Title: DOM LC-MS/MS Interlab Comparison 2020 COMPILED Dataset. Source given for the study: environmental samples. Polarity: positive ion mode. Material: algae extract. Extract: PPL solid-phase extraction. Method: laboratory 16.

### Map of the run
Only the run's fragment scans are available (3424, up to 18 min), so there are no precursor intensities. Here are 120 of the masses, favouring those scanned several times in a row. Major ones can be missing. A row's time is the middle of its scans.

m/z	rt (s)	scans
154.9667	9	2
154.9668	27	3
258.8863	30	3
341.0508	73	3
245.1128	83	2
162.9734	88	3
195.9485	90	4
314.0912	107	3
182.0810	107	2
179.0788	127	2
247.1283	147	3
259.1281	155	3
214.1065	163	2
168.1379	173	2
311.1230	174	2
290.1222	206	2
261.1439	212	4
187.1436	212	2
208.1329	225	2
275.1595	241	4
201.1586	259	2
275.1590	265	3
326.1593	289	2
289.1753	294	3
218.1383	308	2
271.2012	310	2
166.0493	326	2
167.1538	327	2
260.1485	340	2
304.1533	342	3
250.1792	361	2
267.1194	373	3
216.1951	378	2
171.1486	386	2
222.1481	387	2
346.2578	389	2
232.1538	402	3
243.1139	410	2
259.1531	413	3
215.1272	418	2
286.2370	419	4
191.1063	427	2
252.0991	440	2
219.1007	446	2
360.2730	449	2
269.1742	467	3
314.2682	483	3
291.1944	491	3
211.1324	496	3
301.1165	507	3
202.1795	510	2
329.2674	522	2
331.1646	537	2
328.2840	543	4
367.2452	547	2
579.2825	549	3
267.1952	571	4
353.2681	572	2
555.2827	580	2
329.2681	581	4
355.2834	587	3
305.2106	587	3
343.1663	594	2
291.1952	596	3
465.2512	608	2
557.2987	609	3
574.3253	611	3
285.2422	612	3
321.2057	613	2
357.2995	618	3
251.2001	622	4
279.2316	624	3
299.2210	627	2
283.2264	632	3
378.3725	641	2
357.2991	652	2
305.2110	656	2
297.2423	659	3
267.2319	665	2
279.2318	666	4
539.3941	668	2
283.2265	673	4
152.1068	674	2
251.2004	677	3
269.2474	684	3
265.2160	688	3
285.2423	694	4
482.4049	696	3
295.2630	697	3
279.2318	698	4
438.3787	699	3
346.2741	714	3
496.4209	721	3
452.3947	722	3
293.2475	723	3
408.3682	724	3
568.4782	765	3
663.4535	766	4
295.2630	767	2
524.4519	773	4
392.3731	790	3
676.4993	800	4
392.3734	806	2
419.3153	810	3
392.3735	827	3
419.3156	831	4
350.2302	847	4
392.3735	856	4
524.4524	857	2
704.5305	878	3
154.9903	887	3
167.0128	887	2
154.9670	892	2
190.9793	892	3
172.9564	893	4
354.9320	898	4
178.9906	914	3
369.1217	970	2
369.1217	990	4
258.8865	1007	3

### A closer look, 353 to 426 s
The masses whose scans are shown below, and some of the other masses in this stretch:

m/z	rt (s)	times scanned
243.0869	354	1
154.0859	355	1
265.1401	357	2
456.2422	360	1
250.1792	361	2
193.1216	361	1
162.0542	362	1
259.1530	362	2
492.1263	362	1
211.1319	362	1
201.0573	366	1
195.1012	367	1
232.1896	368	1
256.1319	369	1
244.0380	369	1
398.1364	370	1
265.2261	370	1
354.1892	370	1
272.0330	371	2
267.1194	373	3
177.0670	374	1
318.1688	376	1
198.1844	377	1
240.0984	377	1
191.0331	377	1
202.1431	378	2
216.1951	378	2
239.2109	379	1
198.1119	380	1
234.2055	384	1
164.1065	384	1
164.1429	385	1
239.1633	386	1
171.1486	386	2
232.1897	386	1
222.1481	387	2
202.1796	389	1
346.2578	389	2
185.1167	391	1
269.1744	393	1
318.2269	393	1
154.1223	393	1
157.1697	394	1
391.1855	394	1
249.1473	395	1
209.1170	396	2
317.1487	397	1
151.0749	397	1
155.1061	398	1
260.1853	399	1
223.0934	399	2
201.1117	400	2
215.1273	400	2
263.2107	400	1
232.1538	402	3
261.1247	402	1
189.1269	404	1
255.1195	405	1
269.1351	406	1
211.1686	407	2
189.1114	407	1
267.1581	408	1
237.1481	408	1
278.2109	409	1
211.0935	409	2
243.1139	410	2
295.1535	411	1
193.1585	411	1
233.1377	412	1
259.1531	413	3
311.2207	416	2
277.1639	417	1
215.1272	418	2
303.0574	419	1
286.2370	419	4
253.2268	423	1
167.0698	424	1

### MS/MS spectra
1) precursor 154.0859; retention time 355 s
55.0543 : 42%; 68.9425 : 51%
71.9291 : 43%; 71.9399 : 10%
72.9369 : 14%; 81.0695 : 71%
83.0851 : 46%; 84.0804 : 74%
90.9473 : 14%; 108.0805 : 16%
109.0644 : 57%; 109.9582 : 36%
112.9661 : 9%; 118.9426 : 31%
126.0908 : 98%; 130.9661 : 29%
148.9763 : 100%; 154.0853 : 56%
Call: Ion formula C8H12NO2+; adduct and structure open. (p = 1.00).
Peak formulas, by exact mass: 55.0543: C4H7+ loss of C4H5NO2; 81.0695: C6H9+ loss of C2H3NO2; 83.0851: C6H11+ loss of C2HNO2; 84.0804: C5H10N+ loss of C3H2O2; 108.0805: C7H10N+ loss of CH2O2; 109.0644: C7H9O+ loss of CH3NO; 126.0908: C7H12NO+ loss of CO; 154.0853: C8H12NO2+ (precursor)

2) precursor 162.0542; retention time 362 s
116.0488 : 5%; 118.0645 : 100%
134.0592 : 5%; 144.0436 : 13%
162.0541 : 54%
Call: Level 2: Indole-3-carboxylic acid | C9H7NO2 | [M+H]+ | c12ccccc1c(C(=O)O)c[nH]2. Compound class: Organoheterocyclic compounds > Indoles and derivatives.
Peak formulas, by exact mass: 116.0488: C8H6N+ loss of CH2O2; 118.0645: C8H8N+ loss of CO2; 134.0592: C8H8NO+ loss of CO; 144.0436: C9H6NO+ loss of H2O; 162.0541: C9H8NO2+ (precursor)

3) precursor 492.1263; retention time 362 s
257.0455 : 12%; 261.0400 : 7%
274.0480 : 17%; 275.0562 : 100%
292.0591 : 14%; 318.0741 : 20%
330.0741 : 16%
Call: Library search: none. Ranked ion formulas (unconfirmed): C24H23NNaO9+, score 0.36. Losses from the precursor: C6H10O5 to 330.0741.

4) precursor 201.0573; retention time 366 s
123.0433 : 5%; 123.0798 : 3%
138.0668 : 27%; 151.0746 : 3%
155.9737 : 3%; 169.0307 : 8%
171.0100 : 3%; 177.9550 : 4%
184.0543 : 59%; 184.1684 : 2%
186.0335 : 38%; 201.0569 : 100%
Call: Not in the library, but it fragments like Methiocarb-sulfoxide phenol (Cc1cc(O)cc(C)c1S(C)=O) offset by +15.9949 = +O. (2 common, 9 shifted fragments) Likely C9H12O3S, observed as [M+H]+. Suggests an extra oxygen (hydroxylated or oxidized form). Treat the relationship as a lead only.
Peak formulas, by exact mass: 123.0433: C7H7O2+ loss of C2H6OS; 123.0798: C8H11O+ loss of CH2O2S; 138.0668: C8H10O2+•; 169.0307: C8H9O2S+ loss of CH4O; 184.0543: C9H12O2S+•; 186.0335: C8H10O3S+•; 201.0569: C9H13O3S+ (precursor)

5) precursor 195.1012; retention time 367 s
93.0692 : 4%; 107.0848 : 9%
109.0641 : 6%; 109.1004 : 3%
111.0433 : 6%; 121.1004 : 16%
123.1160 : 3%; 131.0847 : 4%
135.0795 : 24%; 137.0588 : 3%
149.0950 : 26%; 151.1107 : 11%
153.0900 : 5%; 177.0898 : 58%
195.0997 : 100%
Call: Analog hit: Terrecyclic Acid | C=C1C(=O)CC2C3CCC(C(=O)O)C12CC3(C)C | [M+H]+ | delta -54.0470 | -C4H6. (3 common, 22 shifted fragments) Likely C11H14O3, observed as [M+H]+. The link is tentative.
Peak formulas, by exact mass: 93.0692: C7H9+ loss of C4H6O3; 107.0848: C8H11+ loss of C3H4O3; 109.0641: C7H9O+ loss of C4H6O2; 111.0433: C6H7O2+ loss of C5H8O; 121.1004: C9H13+ loss of C2H2O3; 131.0847: C10H11+ loss of CH2O2 + H2O; 135.0795: C9H11O+ loss of C2H4O2; 149.0950: C10H13O+ loss of CH2O2; 153.0900: C9H13O2+ loss of C2H2O; 177.0898: C11H13O2+ loss of H2O; 195.0997: C11H15O3+ (precursor)

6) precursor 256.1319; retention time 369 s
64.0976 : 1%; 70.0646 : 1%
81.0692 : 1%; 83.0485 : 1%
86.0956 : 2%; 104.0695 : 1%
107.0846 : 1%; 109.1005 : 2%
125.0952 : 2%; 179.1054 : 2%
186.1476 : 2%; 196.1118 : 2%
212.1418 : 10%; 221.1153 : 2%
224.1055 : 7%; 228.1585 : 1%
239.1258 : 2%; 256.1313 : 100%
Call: Ion formula probably C16H18NO2+. (p = 0.57).
Peak formulas, by exact mass: 70.0646: C4H8N+ loss of C12H10O2; 81.0692: C6H9+ loss of C10H9NO2; 83.0485: C5H7O+ loss of C11H11NO; 86.0956: C5H12N+ loss of C11H6O2; 104.0695: C4H10NO2+ loss of C12H8; 107.0846: C8H11+ loss of C8H7NO2; 109.1005: C8H13+ loss of C8H5NO2; 125.0952: C8H13O+ loss of C8H5NO; 179.1054: C11H15O2+ loss of C5H3N; 196.1118: C14H14N+ loss of C2H4O2; 212.1418: C15H18N+ loss of CO2; 224.1055: C15H14NO+ loss of CH4O; 256.1313: C16H18NO2+ (precursor)

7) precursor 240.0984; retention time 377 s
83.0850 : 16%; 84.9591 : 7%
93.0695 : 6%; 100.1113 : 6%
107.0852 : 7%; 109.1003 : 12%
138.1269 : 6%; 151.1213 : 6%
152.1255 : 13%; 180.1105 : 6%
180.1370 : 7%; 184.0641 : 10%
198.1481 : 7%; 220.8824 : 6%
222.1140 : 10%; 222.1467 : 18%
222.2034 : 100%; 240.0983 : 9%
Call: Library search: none. Formula: undetermined. By mass alone: 109.1003 C8H13+, 107.0852 C8H11+, 100.1113 C6H14N+, 93.0695 C7H9+, 83.0850 C6H11+.

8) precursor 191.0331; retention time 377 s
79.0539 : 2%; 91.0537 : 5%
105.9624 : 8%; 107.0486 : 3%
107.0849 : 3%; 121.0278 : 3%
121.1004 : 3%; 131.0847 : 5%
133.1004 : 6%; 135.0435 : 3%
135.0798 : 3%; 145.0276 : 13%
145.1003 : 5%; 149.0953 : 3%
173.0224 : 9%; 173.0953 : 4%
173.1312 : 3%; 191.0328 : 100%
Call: Ion C10H7O4+, likely [M+H]+ of C10H6O4; structure open.

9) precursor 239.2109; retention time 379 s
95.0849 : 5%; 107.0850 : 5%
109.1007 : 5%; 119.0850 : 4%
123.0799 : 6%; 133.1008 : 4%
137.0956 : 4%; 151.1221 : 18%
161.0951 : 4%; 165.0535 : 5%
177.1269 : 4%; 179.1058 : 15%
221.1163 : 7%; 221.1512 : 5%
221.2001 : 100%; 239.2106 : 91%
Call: Ion C14H27N2O+, likely [M+H]+ of C14H26N2O; structure open. (p = 0.90).
Peak formulas, by exact mass: 95.0849: C7H11+ loss of C7H16N2O; 107.0850: C8H11+ loss of C6H16N2O; 109.1007: C8H13+ loss of C6H14N2O; 119.0850: C9H11+; 123.0799: C8H11O+ loss of C6H16N2; 137.0956: C9H13O+ loss of C5H14N2; 151.1221: C9H15N2+ loss of C5H12O; 221.2001: C14H25N2+ loss of H2O; 239.2106: C14H27N2O+ (precursor)

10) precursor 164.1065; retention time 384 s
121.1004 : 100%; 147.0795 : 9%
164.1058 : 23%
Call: Ion formula C10H14NO+; adduct and structure open. (p = 1.00). Class: Benzene and substituted derivatives.
Peak formulas, by exact mass: 121.1004: C9H13+ loss of HNCO; 147.0795: C10H11O+ loss of NH3; 164.1058: C10H14NO+ (precursor)

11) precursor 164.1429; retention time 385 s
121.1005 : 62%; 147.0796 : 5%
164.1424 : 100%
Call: Ion formula C11H18N+; adduct and structure open. (p = 1.00).
Peak formulas, by exact mass: 121.1005: C9H13+ loss of C2H5N; 164.1424: C11H18N+ (precursor)

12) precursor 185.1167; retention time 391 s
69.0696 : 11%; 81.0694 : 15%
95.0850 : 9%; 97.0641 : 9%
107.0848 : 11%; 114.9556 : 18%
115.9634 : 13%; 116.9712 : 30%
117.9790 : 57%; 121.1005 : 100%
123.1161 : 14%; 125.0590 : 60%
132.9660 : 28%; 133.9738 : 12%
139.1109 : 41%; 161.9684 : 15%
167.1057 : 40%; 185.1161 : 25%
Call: Ion C10H17O3+, likely [M+H]+ of C10H16O3; structure open. (p = 0.79).
Peak formulas, by exact mass: 69.0696: C5H9+ loss of C5H8O3; 81.0694: C6H9+ loss of C4H8O3; 95.0850: C7H11+ loss of C3H6O3; 97.0641: C6H9O+ loss of C4H8O2; 107.0848: C8H11+ loss of C2H6O3; 121.1005: C9H13+ loss of CH2O2 + H2O; 123.1161: C9H15+ loss of CH2O3; 125.0590: C7H9O2+ loss of C3H8O; 139.1109: C9H15O+ loss of CH2O2; 167.1057: C10H15O2+ loss of H2O; 185.1161: C10H17O3+ (precursor)

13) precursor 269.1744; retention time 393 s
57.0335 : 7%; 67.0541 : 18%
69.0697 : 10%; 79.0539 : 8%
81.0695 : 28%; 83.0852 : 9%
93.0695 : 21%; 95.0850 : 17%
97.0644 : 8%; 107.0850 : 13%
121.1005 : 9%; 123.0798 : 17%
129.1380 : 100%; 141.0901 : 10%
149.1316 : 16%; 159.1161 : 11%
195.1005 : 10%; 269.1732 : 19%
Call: Ion formula C15H25O4+; adduct and structure open. (p = 1.00).
Peak formulas, by exact mass: 57.0335: C3H5O+; 67.0541: C5H7+; 69.0697: C5H9+; 79.0539: C6H7+ loss of C9H18O4; 81.0695: C6H9+ loss of C9H16O4; 83.0852: C6H11+ loss of C9H14O4; 93.0695: C7H9+ loss of C8H16O4; 95.0850: C7H11+ loss of C8H14O4; 97.0644: C6H9O+ loss of C9H16O3; 107.0850: C8H11+ loss of C7H14O4; 121.1005: C9H13+ loss of C6H12O4; 123.0798: C8H11O+ loss of C7H14O3; 141.0901: C8H13O2+ loss of C7H12O2; 149.1316: C11H17+ loss of C4H8O4; 159.1161: C12H15+; 195.1005: C11H15O3+ loss of C4H10O; 269.1732: C15H25O4+ (precursor)

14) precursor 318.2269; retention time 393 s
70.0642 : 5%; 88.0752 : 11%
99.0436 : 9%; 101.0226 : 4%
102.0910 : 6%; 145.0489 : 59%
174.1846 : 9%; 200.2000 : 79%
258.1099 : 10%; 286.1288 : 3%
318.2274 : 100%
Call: Ion formula probably C16H32NO5+. (p = 0.69).
Peak formulas, by exact mass: 70.0642: C4H8N+; 88.0752: C4H10NO+; 99.0436: C5H7O2+; 101.0226: C4H5O3+; 102.0910: C5H12NO+; 145.0489: C6H9O4+ loss of C10H23NO; 174.1846: C10H24NO+ loss of C6H8O4; 200.2000: C12H26NO+ loss of C4H6O4; 318.2274: C16H32NO5+ (precursor)
Structure candidates for C16H31NO5 [M+H]+, most likely first: CCCCCCCCN(CCO)CCOC(=O)CCC(=O)O (in silico) 0.16; something else 0.84

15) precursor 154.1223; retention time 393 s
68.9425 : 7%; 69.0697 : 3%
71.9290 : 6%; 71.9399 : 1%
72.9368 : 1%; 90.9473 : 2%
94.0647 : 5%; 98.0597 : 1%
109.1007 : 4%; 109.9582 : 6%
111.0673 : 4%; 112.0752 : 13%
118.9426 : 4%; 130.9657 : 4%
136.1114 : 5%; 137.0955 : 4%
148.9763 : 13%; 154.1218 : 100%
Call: Ion formula C9H16NO+; adduct and structure open.

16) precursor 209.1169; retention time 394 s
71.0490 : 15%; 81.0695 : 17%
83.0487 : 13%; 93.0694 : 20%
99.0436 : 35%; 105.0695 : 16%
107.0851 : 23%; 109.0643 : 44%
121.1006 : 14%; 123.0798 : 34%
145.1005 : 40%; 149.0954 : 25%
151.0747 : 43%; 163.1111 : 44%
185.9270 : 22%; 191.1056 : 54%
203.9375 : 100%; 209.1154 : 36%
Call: Ion formula C12H17O3+; adduct and structure open. (p = 1.00).
Peak formulas, by exact mass: 71.0490: C4H7O+ loss of C8H10O2; 81.0695: C6H9+ loss of C6H8O3; 83.0487: C5H7O+ loss of C7H10O2; 93.0694: C7H9+ loss of C5H8O3; 99.0436: C5H7O2+ loss of C7H10O; 105.0695: C8H9+ loss of C4H8O3; 107.0851: C8H11+ loss of C4H6O3; 109.0643: C7H9O+ loss of C5H8O2; 121.1006: C9H13+ loss of C3H4O3; 123.0798: C8H11O+ loss of C4H6O2; 145.1005: C11H13+ loss of CH2O2 + H2O; 149.0954: C10H13O+ loss of C2H4O2; 151.0747: C9H11O2+ loss of C3H6O; 163.1111: C11H15O+ loss of CH2O2; 191.1056: C12H15O2+ loss of H2O; 209.1154: C12H17O3+ (precursor)

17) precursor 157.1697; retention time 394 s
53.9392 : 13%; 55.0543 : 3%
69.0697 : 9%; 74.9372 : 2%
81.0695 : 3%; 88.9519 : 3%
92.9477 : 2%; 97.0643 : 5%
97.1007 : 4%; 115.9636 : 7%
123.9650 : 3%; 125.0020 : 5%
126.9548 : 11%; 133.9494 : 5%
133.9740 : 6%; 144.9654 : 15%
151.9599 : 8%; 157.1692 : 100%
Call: Ion formula probably C9H21N2+.

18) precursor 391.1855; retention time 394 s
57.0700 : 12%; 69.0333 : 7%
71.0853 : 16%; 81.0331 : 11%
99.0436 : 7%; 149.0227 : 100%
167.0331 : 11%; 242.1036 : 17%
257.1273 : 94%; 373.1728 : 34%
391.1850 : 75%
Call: Ion C20H27N2O6+, likely [M+H]+ of C20H26N2O6; structure open. (p = 0.74).
Peak formulas, by exact mass: 57.0700: C4H9+; 69.0333: C4H5O+; 71.0853: C5H11+; 81.0331: C5H5O+; 99.0436: C5H7O2+; 149.0227: C8H5O3+; 167.0331: C8H7O4+; 242.1036: C14H14N2O2+•; 257.1273: C15H17N2O2+ loss of C5H10O4; 373.1728: C20H25N2O5+ loss of H2O; 391.1850: C20H27N2O6+ (precursor)

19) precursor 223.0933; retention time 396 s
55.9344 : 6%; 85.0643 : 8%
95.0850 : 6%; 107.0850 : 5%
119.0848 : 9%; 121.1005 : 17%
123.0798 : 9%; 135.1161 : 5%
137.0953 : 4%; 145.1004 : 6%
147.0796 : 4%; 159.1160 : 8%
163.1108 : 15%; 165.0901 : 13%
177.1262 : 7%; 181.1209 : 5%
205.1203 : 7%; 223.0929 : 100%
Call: Ion C10H16NaO4+, likely [M+Na]+ of C10H16O4; structure open. (p = 0.80).
Peak formulas, by exact mass: 85.0643: C5H9O+ loss of C5H7NaO3; 95.0850: C7H11+ loss of C3H5NaO4; 107.0850: C8H11+ loss of C2H5NaO4; 119.0848: C9H11+; 121.1005: C9H13+ loss of CH3NaO4; 123.0798: C8H11O+ loss of C2H5NaO3; 137.0953: C9H13O+ loss of CH3NaO3; 147.0796: C10H11O+; 165.0901: C10H13O2+; 223.0929: C10H16NaO4+ (precursor)

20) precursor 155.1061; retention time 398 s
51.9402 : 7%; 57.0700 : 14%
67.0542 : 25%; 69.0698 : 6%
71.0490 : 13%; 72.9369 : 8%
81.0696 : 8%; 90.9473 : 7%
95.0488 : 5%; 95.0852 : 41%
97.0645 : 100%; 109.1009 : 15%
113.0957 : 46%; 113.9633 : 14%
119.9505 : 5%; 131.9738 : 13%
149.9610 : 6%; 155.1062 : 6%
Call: Ion C9H15O2+, likely [M+H]+ of C9H14O2; structure open. (p = 0.82).
Peak formulas, by exact mass: 57.0700: C4H9+ loss of C5H6O2; 67.0542: C5H7+ loss of C4H8O2; 69.0698: C5H9+ loss of C4H6O2; 71.0490: C4H7O+ loss of C5H8O; 81.0696: C6H9+ loss of C3H6O2; 95.0488: C6H7O+ loss of C3H8O; 95.0852: C7H11+ loss of C2H4O2; 97.0645: C6H9O+ loss of C3H6O; 109.1009: C8H13+ loss of CH2O2; 113.0957: C7H13O+ loss of C2H2O; 155.1062: C9H15O2+ (precursor)
Structure candidates for C9H14O2 [M+H]+, most likely first: non-7-ene-2,4-dione, CC=CCCC(=O)CC(C)=O 0.19; 4-methyloct-3-ene-2,7-dione, CC(=O)C=C(C)CCC(C)=O 0.11; 3-ethylideneheptane-2,6-dione, CC=C(CCC(C)=O)C(C)=O 0.08; something else 0.62

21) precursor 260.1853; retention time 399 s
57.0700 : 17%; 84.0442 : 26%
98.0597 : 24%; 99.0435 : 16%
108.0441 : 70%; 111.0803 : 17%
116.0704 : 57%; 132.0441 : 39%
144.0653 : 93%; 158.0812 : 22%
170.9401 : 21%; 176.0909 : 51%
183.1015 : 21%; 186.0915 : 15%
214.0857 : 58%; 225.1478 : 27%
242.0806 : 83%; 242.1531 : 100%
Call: Ion formula probably C13H26NO4+. A better scan would help confirm this. (p = 0.86).
Peak formulas, by exact mass: 57.0700: C4H9+; 99.0435: C5H7O2+ loss of C8H19NO2; 111.0803: C7H11O+ loss of C6H15NO3; 158.0812: C7H12NO3+ loss of C6H14O; 176.0909: C7H14NO4+ loss of C6H12; 183.1015: C10H15O3+; 225.1478: C13H21O3+ loss of H2O + NH3

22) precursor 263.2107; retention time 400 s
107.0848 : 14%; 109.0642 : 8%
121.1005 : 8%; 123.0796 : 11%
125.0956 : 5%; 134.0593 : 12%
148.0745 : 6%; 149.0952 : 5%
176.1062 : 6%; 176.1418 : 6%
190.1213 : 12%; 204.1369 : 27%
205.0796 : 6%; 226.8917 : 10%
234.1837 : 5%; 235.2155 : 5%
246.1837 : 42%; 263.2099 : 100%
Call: Ion formula C16H27N2O+; adduct and structure open. (p = 0.94).
Peak formulas, by exact mass: 107.0848: C8H11+ loss of C8H16N2O; 109.0642: C7H9O+ loss of C9H18N2; 121.1005: C9H13+ loss of C7H14N2O; 123.0796: C8H11O+ loss of C8H16N2; 125.0956: C8H13O+ loss of C8H14N2; 134.0593: C8H8NO+ loss of C8H19N; 148.0745: C9H10NO+ loss of C7H17N; 149.0952: C10H13O+ loss of C6H14N2; 176.1062: C11H14NO+ loss of C5H13N; 176.1418: C12H18N+ loss of C4H9NO; 190.1213: C12H16NO+ loss of C4H11N; 204.1369: C13H18NO+ loss of C3H9N; 234.1837: C15H24NO+ loss of CH3N; 235.2155: C15H27N2+ loss of CO; 246.1837: C16H24NO+ loss of NH3; 263.2099: C16H27N2O+ (precursor)

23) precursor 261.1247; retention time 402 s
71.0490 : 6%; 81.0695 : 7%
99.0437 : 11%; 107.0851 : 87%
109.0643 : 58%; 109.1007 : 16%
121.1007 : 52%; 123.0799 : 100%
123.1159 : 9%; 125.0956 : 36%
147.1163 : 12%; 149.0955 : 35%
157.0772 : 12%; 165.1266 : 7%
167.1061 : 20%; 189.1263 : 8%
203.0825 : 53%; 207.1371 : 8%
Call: Ion formula probably C14H17N2O3+. The call may need more than this one scan. (p = 0.80).
Peak formulas, by exact mass: 71.0490: C4H7O+ loss of C10H10N2O2; 81.0695: C6H9+ loss of C8H8N2O3; 99.0437: C5H7O2+ loss of C9H10N2O; 107.0851: C8H11+ loss of C6H6N2O3; 109.0643: C7H9O+ loss of C7H8N2O2; 109.1007: C8H13+ loss of C6H4N2O3; 121.1007: C9H13+ loss of C5H4N2O3; 123.0799: C8H11O+ loss of C6H6N2O2; 125.0956: C8H13O+ loss of C6H4N2O2; 147.1163: C11H15+ loss of C3H2N2O3; 149.0955: C10H13O+ loss of C4H4N2O2; 165.1266: C11H17O+ loss of C3N2O2; 167.1061: C10H15O2+ loss of C4H2N2O; 189.1263: C13H17O+ loss of CN2O2
Structure candidates for C14H16N2O3 [M+H]+, most likely first: O=C(O)CCCNCC(=O)c1c[nH]c2ccccc12 (in silico) 0.10; N-(4-acetylphenyl)-2-(2-oxopyrrolidin-1-yl)acetamide, CC(=O)c1ccc(NC(=O)CN2CCCC2=O)cc1 0.05; something else 0.85

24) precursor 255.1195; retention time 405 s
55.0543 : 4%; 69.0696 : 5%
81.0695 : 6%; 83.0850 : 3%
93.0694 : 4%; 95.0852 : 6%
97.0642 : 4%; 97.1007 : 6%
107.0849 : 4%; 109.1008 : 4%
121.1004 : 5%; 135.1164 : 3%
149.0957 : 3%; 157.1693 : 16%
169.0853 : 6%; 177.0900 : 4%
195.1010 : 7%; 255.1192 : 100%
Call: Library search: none. Formula: undetermined. By mass alone: 109.1008 C8H13+, 97.1007 C7H13+, 95.0852 C7H11+, 93.0694 C7H9+, 83.0850 C6H11+, 81.0695 C6H9+, 69.0696 C5H9+, 55.0543 C4H7+.

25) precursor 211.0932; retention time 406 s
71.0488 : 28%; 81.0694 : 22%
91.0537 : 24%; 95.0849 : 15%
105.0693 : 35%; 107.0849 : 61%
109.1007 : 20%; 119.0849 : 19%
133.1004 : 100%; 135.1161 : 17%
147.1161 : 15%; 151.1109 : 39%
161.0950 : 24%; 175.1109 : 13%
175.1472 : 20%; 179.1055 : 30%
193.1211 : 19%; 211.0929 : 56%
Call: Ion formula probably C9H16NaO4+. A better scan would help confirm this.

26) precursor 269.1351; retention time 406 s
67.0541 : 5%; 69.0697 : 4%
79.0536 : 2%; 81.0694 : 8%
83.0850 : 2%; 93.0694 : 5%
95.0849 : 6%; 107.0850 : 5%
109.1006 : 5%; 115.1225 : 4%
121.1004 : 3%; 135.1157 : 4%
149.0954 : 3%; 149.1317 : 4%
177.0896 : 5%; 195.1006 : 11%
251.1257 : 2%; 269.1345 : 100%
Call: Ion formula probably C12H22NaO5+. This ion alone may not settle the call. (p = 0.82).
Peak formulas, by exact mass: 67.0541: C5H7+; 69.0697: C5H9+; 79.0536: C6H7+; 81.0694: C6H9+ loss of C6H13NaO5; 83.0850: C6H11+ loss of C6H11NaO5; 93.0694: C7H9+; 95.0849: C7H11+ loss of C5H11NaO5; 107.0850: C8H11+; 109.1006: C8H13+ loss of C4H9NaO5; 121.1004: C9H13+; 135.1157: C10H15+; 149.0954: C10H13O+; 149.1317: C11H17+; 177.0896: C11H13O2+; 195.1006: C11H15O3+; 251.1257: C12H20NaO4+ loss of H2O; 269.1345: C12H22NaO5+ (precursor)

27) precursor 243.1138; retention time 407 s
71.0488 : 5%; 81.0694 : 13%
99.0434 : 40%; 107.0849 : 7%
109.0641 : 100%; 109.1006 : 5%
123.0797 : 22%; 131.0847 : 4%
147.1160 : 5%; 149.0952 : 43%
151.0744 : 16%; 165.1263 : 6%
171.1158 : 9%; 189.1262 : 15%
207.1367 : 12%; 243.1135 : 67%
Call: Ion formula probably C13H20ClO2+. The call may need more than this one scan. (p = 0.51).
Peak formulas, by exact mass: 71.0488: C4H7O+ loss of C9H13ClO; 81.0694: C6H9+ loss of C7H11ClO2; 99.0434: C5H7O2+ loss of C8H13Cl; 107.0849: C8H11+ loss of C5H9ClO2; 109.0641: C7H9O+ loss of C6H11ClO; 109.1006: C8H13+ loss of C5H7ClO2; 123.0797: C8H11O+ loss of C5H9ClO; 131.0847: C10H11+; 147.1160: C11H15+ loss of C2H5ClO2; 149.0952: C10H13O+ loss of C3H7ClO; 151.0744: C9H11O2+ loss of C4H9Cl; 165.1263: C11H17O+ loss of C2H3ClO; 171.1158: C13H15+; 189.1262: C13H17O+; 207.1367: C13H19O2+ loss of HCl; 243.1135: C13H20ClO2+ (precursor)

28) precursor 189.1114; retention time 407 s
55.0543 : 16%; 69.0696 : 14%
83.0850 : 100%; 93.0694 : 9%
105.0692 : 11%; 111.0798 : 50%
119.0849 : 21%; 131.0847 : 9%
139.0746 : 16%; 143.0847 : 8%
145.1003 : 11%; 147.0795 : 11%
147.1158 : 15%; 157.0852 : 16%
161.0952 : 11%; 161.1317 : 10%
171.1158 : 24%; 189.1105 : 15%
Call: Ion C9H17O4+, likely [M+H]+ of C9H16O4; structure open. (p = 0.97).
Peak formulas, by exact mass: 55.0543: C4H7+ loss of C5H10O4; 69.0696: C5H9+ loss of C4H8O4; 83.0850: C6H11+ loss of C3H6O4; 93.0694: C7H9+; 105.0692: C8H9+; 111.0798: C7H11O+ loss of C2H6O3; 139.0746: C8H11O2+; 157.0852: C8H13O3+ loss of CH4O; 189.1105: C9H17O4+ (precursor)
Structure candidates for C9H16O4 [M+H]+, most likely first: Suberic acid monomethyl ester, COC(=O)CCCCCCC(=O)O 0.08; Azelaic acid, O=C(O)CCCCCCCC(=O)O 0.04; something else 0.88

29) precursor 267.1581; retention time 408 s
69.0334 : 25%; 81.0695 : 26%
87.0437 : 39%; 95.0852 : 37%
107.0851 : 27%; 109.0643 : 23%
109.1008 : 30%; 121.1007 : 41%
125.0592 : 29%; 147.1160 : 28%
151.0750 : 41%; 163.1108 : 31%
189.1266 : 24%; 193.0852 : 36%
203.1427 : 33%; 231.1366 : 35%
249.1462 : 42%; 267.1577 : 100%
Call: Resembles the [M+H]+ spectrum of Walleminone (C=C1CC(O)C(O)C(C)C(=O)CC2C1CC2(C)C, m/z 253.1798); the precursor differs by +O -H2. 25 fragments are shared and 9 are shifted. Formula C15H22O4, [M+H]+. Treat the relationship as a lead only.
Peak formulas, by exact mass: 81.0695: C6H9+ loss of C9H14O4; 95.0852: C7H11+ loss of C8H12O4; 107.0851: C8H11+ loss of C7H12O4; 109.0643: C7H9O+ loss of C8H14O3; 109.1008: C8H13+ loss of C7H10O4; 121.1007: C9H13+ loss of C6H10O4; 125.0592: C7H9O2+ loss of C8H14O2; 147.1160: C11H15+ loss of C4H8O4; 151.0750: C9H11O2+ loss of C6H12O2; 163.1108: C11H15O+ loss of C4H8O3; 189.1266: C13H17O+ loss of C2H6O3; 193.0852: C11H13O3+ loss of C4H10O; 203.1427: C14H19O+ loss of CH2O2 + H2O; 231.1366: C15H19O2+ loss of 2 H2O; 249.1462: C15H21O3+ loss of H2O; 267.1577: C15H23O4+ (precursor)

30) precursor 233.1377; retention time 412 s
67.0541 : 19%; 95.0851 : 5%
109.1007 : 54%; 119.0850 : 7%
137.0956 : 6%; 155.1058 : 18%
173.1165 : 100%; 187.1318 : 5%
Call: Ion C11H21O5+, likely [M+H]+ of C11H20O5; structure open. (p = 0.90).
Peak formulas, by exact mass: 67.0541: C5H7+ loss of C6H14O5; 95.0851: C7H11+ loss of C4H10O5; 109.1007: C8H13+ loss of C3H8O5; 119.0850: C9H11+; 137.0956: C9H13O+; 155.1058: C9H15O2+ loss of C2H6O3; 173.1165: C9H17O3+ loss of C2H4O2; 187.1318: C10H19O3+ loss of CH2O2

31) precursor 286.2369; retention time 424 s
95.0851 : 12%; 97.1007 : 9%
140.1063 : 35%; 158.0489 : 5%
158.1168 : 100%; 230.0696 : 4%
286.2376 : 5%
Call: Ion C16H32NO3+, likely [M+H]+ of C16H31NO3; structure open. (p = 0.76).
Peak formulas, by exact mass: 95.0851: C7H11+ loss of C9H21NO3; 97.1007: C7H13+ loss of C9H19NO3; 140.1063: C8H14NO+ loss of C8H18O2; 158.1168: C8H16NO2+ loss of C8H16O; 286.2376: C16H32NO3+ (precursor)

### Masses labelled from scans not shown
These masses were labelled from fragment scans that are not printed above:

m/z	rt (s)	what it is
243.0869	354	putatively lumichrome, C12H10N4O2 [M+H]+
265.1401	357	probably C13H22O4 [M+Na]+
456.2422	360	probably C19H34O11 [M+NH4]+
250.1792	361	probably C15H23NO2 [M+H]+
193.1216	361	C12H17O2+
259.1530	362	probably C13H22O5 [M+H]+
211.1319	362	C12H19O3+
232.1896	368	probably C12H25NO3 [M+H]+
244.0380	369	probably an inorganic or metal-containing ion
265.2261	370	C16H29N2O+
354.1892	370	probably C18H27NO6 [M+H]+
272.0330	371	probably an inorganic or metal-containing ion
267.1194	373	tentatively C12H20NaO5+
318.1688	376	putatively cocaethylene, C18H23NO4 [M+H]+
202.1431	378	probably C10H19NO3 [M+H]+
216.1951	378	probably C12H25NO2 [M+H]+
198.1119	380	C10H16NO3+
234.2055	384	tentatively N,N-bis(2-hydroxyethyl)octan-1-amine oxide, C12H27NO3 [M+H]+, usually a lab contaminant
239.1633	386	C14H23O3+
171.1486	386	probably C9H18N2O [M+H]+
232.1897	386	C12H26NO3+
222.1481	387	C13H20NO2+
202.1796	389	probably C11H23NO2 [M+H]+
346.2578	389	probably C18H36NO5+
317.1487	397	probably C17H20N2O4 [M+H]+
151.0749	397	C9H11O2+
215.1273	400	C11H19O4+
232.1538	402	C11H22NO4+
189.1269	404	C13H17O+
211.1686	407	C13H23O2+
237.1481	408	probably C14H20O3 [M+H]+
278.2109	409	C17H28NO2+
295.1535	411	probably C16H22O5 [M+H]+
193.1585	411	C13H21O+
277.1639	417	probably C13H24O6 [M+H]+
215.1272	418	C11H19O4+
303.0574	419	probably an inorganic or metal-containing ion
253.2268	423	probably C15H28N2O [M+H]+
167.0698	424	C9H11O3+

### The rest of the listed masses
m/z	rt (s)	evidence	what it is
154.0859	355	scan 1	C8H12NO2+
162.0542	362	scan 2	putatively Indole-3-carboxylic acid, C9H7NO2 [M+H]+
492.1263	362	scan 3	no label
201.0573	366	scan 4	probably C9H12O3S [M+H]+
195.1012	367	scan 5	probably C11H14O3 [M+H]+
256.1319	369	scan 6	tentatively C16H18NO2+
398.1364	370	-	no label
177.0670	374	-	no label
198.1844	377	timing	probably [M+H-H2O]+ of the molecule that gives 216.1951 (C12H25NO2)
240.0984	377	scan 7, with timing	probably [M+K]+ of the molecule that gives 202.1431 (C10H19NO3)
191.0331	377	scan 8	probably C10H6O4 [M+H]+
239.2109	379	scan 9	probably C14H26N2O [M+H]+
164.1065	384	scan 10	C10H14NO+
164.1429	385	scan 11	C11H18N+
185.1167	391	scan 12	probably C10H16O3 [M+H]+
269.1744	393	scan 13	C15H25O4+
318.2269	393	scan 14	tentatively C16H32NO5+
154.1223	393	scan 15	probably C9H16NO+
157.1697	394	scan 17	tentatively C9H21N2+
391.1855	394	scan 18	probably C20H26N2O6 [M+H]+
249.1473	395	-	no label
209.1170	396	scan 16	C12H17O3+
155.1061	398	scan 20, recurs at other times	probably C9H14O2 [M+H]+ (perhaps background, or a peak's tail)
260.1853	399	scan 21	tentatively C13H26NO4+
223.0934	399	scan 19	probably C10H16O4 [M+Na]+
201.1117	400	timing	probably [M+H]+ of the molecule that gives 223.0934 (C10H16O4)
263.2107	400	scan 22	C16H27N2O+
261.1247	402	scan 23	tentatively C14H17N2O3+
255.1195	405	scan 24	no label
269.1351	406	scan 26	tentatively C12H22NaO5+
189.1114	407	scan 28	probably C9H16O4 [M+H]+
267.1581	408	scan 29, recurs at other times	probably C15H22O4 [M+H]+ (perhaps background, or a peak's tail)
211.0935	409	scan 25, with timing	probably [M+Na]+ of the molecule that gives 189.1114 (C9H16O4)
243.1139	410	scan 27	tentatively C13H20ClO2+
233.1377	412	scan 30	probably C11H20O5 [M+H]+
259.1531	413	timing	probably [M+H-H2O]+ of the molecule that gives 277.1639 (C13H24O6)
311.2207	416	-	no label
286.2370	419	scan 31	probably C16H31NO3 [M+H]+

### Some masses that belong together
- At 378 s, 2 masses probably come from one molecule, C10H19NO3: 202.1431 [M+H]+ and 240.0984 [M+K]+.
- At 378 s, 2 masses probably come from one molecule, C12H25NO2: 216.1951 [M+H]+ and 198.1844 [M+H-H2O]+.
- At 399 s, 2 masses probably come from one molecule, C10H16O4: 223.0934 [M+Na]+ and 201.1117 [M+H]+.
- At 407 s, 2 masses probably come from one molecule, C9H16O4: 189.1114 [M+H]+ and 211.0935 [M+Na]+.
- At 417 s, 2 masses probably come from one molecule, C13H24O6: 277.1639 [M+H]+ and 259.1531 [M+H-H2O]+.